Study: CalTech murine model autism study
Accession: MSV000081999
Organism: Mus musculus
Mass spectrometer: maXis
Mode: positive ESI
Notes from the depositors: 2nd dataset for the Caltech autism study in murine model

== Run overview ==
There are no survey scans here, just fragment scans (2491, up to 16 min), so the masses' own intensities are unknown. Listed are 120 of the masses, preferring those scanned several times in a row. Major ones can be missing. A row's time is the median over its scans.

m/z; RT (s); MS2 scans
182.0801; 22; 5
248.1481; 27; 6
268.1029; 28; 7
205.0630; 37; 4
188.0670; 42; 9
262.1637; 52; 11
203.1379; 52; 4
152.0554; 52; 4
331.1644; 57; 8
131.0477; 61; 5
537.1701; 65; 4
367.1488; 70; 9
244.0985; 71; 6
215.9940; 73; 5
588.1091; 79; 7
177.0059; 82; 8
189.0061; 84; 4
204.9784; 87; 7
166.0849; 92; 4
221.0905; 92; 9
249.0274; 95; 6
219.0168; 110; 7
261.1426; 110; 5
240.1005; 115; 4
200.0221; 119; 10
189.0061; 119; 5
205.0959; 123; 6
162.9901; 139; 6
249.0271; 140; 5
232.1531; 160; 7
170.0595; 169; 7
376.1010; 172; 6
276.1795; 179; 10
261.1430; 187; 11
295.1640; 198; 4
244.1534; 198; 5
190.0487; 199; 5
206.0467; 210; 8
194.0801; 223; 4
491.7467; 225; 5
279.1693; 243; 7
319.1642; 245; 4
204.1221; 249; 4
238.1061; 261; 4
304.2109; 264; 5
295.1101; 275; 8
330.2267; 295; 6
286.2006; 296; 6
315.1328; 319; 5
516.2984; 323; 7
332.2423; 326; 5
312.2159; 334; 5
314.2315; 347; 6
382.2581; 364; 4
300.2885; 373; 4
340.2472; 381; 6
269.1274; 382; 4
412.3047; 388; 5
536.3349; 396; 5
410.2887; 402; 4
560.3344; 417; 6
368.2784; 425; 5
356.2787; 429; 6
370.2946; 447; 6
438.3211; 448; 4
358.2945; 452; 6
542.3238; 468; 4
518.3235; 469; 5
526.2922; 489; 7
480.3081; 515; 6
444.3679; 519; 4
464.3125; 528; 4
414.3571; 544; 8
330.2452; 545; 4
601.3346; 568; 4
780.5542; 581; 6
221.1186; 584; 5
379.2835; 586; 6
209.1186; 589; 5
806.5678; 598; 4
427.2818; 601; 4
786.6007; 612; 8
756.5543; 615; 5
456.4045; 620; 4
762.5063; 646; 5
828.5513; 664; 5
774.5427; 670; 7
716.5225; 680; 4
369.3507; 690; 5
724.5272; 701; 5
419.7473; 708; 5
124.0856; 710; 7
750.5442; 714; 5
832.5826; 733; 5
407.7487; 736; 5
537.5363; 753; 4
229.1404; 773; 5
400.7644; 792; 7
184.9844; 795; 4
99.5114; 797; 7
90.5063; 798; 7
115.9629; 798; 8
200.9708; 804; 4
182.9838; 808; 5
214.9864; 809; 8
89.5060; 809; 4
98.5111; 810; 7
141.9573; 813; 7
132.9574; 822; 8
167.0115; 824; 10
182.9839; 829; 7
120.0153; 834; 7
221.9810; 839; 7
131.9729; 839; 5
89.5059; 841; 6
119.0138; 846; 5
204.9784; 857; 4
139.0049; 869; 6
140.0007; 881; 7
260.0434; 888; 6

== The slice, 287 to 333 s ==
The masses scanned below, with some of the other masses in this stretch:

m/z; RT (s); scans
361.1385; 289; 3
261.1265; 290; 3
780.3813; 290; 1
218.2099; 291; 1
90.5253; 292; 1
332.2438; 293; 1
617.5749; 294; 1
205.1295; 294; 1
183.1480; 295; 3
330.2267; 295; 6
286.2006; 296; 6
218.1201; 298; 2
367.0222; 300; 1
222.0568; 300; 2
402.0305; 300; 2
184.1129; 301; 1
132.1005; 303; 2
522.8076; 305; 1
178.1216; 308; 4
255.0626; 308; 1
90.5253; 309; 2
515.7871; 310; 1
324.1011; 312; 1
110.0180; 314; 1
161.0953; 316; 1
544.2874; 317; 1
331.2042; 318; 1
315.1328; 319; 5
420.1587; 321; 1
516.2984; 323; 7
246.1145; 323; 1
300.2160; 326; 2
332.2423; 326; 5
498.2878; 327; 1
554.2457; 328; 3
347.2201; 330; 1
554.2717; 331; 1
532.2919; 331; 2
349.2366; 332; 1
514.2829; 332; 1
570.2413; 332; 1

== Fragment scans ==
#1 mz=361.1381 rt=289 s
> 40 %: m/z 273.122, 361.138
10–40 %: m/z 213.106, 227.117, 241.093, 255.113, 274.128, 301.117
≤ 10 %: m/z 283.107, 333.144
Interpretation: C18H21N2O6+; most likely C18H20N2O6 as [M+H]+. No structure assigned.
Chance of each structure for C18H20N2O6 [M+H]+: CC1=C(CCC(=O)O)C(=Cc2[nH]c(C=O)c(C)c2CCC(=O)O)NC1=O (in silico) 0.09; Cc1c(-c2[nH]c(C=O)c(CCC(=O)O)c2C)[nH]c(C=O)c1CCC(=O)O (in silico) 0.03; Cc1c(C=O)[nH]c(-c2[nH]c(C=O)c(C)c2CCC(=O)O)c1CCC(=O)O (in silico) 0.03; something else 0.85
Peak assignments: 227.117 C14H15N2O+; 255.113 C15H15N2O2+; 273.122 C15H17N2O3+ loss of C3H4O3; 283.107 C16H15N2O3+ loss of C2H6O3; 301.117 C16H17N2O4+ loss of C2H4O2; 333.144 C17H21N2O5+ loss of CO; 361.138 C18H21N2O6+ precursor

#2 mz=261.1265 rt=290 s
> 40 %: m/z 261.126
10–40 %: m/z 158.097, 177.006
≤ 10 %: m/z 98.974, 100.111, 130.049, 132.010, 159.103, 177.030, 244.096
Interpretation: Best ion formula, uncertain: C11H21N2O3S+.

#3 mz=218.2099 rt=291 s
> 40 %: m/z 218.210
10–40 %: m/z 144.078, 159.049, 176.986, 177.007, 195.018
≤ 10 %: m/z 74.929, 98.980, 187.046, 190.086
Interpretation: Best ion formula, uncertain: C12H28NO2+. A better scan would help confirm this.

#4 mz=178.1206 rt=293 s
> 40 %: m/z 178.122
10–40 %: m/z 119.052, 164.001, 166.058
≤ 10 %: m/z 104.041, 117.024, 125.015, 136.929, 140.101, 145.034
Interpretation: Best ion formula, uncertain: C11H16NO+. A better scan would help confirm this.

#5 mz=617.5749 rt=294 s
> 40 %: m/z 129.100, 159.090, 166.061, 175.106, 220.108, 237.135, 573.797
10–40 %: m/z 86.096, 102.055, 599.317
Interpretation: Fragments with one fitting formula: 102.055 C4H8NO2+, 86.096 C5H12N+. Commonly read as 86.096 (leucine or isoleucine immonium), though other structures fit.

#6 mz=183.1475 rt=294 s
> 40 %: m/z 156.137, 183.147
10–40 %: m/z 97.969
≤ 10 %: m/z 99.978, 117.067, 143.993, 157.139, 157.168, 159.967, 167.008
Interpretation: C10H19N2O+; most likely C10H18N2O as [M+H]+. No structure assigned. A better scan would help confirm this.
Peak assignments: 156.137 C9H18NO+ loss of HCN; 183.147 C10H19N2O+ precursor

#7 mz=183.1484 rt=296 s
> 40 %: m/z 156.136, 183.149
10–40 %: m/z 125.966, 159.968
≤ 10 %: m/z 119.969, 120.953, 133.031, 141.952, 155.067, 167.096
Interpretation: C10H19N2O+; most likely C10H18N2O as [M+H]+. No structure assigned. A better scan would help confirm this.
Peak assignments: 156.136 C9H18NO+ loss of HCN; 183.149 C10H19N2O+ precursor

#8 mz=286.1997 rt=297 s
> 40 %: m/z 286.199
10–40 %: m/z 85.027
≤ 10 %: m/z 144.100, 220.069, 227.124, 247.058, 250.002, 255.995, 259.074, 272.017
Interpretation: Lipid: CAR 8:1 (C15H27NO4, [M+H]+).
Peak assignments: 85.027 C4H5O2+; 144.100 C7H14NO2+; 286.199 C15H28NO4+ precursor

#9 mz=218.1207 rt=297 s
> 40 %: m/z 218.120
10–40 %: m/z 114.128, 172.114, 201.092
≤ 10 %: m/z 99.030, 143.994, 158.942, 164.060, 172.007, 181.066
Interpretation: Best ion formula, uncertain: C10H20NO2S+.
Peak assignments: 114.128 C7H16N+; 172.114 C9H18NS+ loss of CH2O2; 201.092 C10H17O2S+ loss of NH3; 218.120 C10H20NO2S+ precursor

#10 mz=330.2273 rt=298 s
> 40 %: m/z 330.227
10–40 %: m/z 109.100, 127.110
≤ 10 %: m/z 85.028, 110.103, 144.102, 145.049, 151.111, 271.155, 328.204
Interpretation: C17H32NO5+; most likely C17H31NO5 as [M+H]+. No structure assigned.
Peak assignments: 85.028 C4H5O2+; 109.100 C8H13+; 127.110 C8H15O+; 144.102 C7H14NO2+; 145.049 C6H9O4+; 151.111 C10H15O+; 330.227 C17H32NO5+ precursor

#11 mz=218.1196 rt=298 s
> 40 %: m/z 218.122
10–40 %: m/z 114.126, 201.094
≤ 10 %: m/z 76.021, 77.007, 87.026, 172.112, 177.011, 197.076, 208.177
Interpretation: Fragments with one fitting formula: 114.126 C7H16N+.

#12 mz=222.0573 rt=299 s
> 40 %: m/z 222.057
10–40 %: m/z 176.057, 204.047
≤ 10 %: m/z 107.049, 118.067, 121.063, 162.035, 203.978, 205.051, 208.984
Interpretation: C11H12NO2S+; most likely C11H11NO2S as [M+H]+. No structure assigned.
Peak assignments: 107.049 C7H7O+; 162.035 C9H8NS+ loss of C2H4O2; 204.047 C11H10NOS+ loss of H2O; 222.057 C11H12NO2S+ precursor

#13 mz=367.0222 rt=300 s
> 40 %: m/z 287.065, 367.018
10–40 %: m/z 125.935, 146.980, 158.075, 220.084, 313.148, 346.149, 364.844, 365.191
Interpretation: Neutral losses: SO3 to 287.065.

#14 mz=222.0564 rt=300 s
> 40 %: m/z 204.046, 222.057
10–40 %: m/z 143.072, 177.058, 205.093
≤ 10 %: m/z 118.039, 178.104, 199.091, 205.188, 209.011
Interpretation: Best ion formula, uncertain: C11H12NO2S+. A better scan would help confirm this.

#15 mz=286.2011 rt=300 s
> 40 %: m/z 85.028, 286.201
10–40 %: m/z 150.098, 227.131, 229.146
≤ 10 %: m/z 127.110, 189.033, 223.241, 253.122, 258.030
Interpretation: Composition C15H28NO4+; not identified further.

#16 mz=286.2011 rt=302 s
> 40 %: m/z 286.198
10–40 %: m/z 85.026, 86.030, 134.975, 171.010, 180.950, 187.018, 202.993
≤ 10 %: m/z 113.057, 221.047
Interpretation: Best ion formula, uncertain: C15H28NO4+.

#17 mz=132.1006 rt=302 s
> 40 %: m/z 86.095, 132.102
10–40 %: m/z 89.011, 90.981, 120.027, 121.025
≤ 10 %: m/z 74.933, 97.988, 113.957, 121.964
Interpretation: Best ion formula, uncertain: C6H14NO2+.
Chance of each structure for C6H13NO2 [M+H]+: Isoleucine, CCC(C)C(N)C(=O)O 0.13; something else 0.87
Peak assignments: 86.095 C5H12N+ loss of CH2O2; 132.102 C6H14NO2+ precursor

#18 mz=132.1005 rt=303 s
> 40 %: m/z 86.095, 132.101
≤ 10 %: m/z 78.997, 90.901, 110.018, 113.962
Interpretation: Best ion formula, uncertain: C6H14NO2+.
Chance of each structure for C6H13NO2 [M+H]+: Leucine, CC(C)CC(N)C(=O)O 0.11; something else 0.89
Peak assignments: 86.095 C5H12N+ loss of CH2O2; 132.101 C6H14NO2+ precursor

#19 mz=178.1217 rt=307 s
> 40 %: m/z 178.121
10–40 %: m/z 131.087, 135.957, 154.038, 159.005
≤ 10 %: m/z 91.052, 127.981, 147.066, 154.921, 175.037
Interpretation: Best ion formula, uncertain: C11H16NO+.

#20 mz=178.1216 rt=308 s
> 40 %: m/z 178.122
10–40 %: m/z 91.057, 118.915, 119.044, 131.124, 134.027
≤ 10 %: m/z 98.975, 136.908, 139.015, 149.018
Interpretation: Best ion formula, uncertain: C11H16NO+. A better scan would help confirm this.

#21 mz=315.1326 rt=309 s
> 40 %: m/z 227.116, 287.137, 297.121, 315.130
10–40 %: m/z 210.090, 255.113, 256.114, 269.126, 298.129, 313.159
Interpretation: C17H19N2O4+; most likely C17H18N2O4 as [M+H]+. No structure assigned.
Peak assignments: 210.090 C14H12NO+; 227.116 C14H15N2O+ loss of C3H4O3; 255.113 C15H15N2O2+ loss of C2H4O2; 269.126 C16H17N2O2+ loss of CH2O2; 287.137 C16H19N2O3+ loss of CO; 297.121 C17H17N2O3+ loss of H2O; 315.130 C17H19N2O4+ precursor

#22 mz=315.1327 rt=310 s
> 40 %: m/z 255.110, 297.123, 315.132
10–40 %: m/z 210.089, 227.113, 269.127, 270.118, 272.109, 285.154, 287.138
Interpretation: C17H19N2O4+; most likely C17H18N2O4 as [M+H]+. No structure assigned.

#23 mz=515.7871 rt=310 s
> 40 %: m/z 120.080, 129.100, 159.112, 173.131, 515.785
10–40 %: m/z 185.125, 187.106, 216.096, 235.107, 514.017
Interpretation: Fragments with one fitting formula: 120.080 C8H10N+. Commonly read as 120.080 (phenylalanine immonium), though other structures fit.

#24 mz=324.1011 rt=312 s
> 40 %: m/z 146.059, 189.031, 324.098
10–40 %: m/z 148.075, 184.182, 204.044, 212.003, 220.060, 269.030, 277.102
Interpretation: Tentative formulas, best first: C14H18N3O4S+ 0.26.

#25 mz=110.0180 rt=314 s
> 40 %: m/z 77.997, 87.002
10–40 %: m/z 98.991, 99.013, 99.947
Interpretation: Reads as magnesium adduct ion (MgC2H7O2Na+). A better scan would help confirm this.

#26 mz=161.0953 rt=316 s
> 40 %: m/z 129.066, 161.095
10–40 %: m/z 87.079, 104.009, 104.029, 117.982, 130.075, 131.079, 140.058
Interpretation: Best ion formula, uncertain: C11H13O+. A better scan would help confirm this. Some main peaks are unassigned, so the spectrum may be mixed.

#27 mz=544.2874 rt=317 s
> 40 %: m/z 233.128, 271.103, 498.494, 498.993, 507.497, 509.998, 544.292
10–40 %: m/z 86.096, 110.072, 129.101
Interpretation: Fragments with one fitting formula: 86.096 C5H12N+. Commonly read as 86.096 (leucine or isoleucine immonium), though other structures fit.

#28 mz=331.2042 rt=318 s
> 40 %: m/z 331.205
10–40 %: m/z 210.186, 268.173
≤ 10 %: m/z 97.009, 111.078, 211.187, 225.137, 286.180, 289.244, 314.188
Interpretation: Composition C16H31N2O3S+; not identified further. A better scan would help confirm this.

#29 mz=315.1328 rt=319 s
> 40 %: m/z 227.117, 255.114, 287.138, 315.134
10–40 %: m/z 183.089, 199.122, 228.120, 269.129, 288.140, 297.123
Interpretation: C17H19N2O4+; most likely C17H18N2O4 as [M+H]+. No structure assigned.
Peak assignments: 199.122 C13H15N2+; 227.117 C14H15N2O+ loss of C3H4O3; 287.138 C16H19N2O3+ loss of CO; 297.123 C17H17N2O3+ loss of H2O; 315.134 C17H19N2O4+ precursor

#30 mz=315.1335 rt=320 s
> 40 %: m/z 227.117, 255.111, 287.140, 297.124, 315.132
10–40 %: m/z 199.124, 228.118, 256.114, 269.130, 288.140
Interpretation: Composition C17H19N2O4+; not identified further. A better scan would help confirm this.

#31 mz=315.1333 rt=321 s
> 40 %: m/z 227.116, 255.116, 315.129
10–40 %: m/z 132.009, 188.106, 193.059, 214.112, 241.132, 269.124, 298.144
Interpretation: C17H19N2O4+; most likely C17H18N2O4 as [M+H]+. No structure assigned.

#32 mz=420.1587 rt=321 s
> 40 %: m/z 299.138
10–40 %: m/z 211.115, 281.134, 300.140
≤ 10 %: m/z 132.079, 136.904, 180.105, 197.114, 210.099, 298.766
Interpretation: C20H26N3O5S+; most likely C20H25N3O5S as [M+H]+. No structure assigned. A better scan would help confirm this.
Peak assignments: 132.079 C9H10N+; 180.105 C7H18NO2S+

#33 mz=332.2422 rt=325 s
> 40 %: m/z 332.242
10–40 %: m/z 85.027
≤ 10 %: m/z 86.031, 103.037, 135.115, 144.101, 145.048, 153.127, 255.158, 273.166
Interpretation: Lipid: CAR 10:0;O (C17H33NO5, [M+H]+).
Peak assignments: 85.027 C4H5O2+; 103.037 C4H7O3+; 135.115 C10H15+; 144.101 C7H14NO2+; 145.048 C6H9O4+; 153.127 C10H17O+; 255.158 C14H23O4+; 273.166 C14H25O5+ loss of C3H9N; 332.242 C17H34NO5+ precursor

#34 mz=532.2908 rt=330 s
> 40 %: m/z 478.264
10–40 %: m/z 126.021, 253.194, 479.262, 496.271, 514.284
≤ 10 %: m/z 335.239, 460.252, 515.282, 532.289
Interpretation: Composition C26H46NO8S+; not identified further.
Peak assignments: 126.021 C2H8NO3S+; 253.194 C19H25+; 460.252 C26H38NO4S+; 479.262 C23H43O8S+ loss of C3H3N; 496.271 C26H42NO6S+ loss of 2 H2O; 514.284 C26H44NO7S+ loss of H2O; 532.289 C26H46NO8S+ precursor

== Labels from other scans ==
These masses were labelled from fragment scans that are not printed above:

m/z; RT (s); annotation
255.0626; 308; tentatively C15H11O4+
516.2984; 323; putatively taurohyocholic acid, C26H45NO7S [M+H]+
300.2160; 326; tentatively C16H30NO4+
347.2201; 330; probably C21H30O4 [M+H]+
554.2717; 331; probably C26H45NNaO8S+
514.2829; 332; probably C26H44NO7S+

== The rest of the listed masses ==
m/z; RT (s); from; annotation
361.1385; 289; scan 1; probably C18H20N2O6 [M+H]+
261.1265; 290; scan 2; tentatively C11H21N2O3S+
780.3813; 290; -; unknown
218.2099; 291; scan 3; tentatively C12H28NO2+
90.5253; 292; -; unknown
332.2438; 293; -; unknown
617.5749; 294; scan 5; unknown
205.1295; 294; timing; probably [M+Na]+ of the molecule that gives 183.1480 (C10H18N2O)
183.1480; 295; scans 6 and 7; probably C10H18N2O [M+H]+
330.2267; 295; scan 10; probably C17H31NO5 [M+H]+
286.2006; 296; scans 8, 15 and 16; CAR 8:1, C15H27NO4 [M+H]+
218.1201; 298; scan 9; tentatively C10H20NO2S+
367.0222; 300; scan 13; unknown
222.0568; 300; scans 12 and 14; probably C11H11NO2S [M+H]+
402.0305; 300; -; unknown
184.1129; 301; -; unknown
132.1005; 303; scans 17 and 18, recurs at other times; tentatively C6H14NO2+ (perhaps background, or a peak's tail)
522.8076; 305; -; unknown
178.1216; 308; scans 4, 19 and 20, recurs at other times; tentatively C11H16NO+ (perhaps background, or a peak's tail)
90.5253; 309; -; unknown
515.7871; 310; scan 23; unknown
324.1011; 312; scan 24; unknown
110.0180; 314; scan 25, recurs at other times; probably a magnesium adduct ion (perhaps background, or a peak's tail)
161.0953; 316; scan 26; tentatively C11H13O+ (the spectrum may be mixed)
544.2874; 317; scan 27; unknown
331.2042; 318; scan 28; probably C16H31N2O3S+
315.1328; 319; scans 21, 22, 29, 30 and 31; probably C17H18N2O4 [M+H]+
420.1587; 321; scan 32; probably C20H25N3O5S [M+H]+
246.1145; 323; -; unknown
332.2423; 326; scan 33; CAR 10:0;O, C17H33NO5 [M+H]+
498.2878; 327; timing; probably [M+H-H2O]+ of the molecule that gives 516.2984 (putatively taurohyocholic acid)
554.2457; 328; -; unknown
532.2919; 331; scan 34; C26H46NO8S+
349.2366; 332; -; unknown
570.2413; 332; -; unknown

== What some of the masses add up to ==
- At 295 s, 2 masses probably come from one molecule, C10H18N2O: 183.1480 [M+H]+ and 205.1295 [M+Na]+.
- At 323 s, 2 masses probably come from one molecule, putatively taurohyocholic acid (C26H45NO7S): 516.2984 [M+H]+ and 498.2878 [M+H-H2O]+.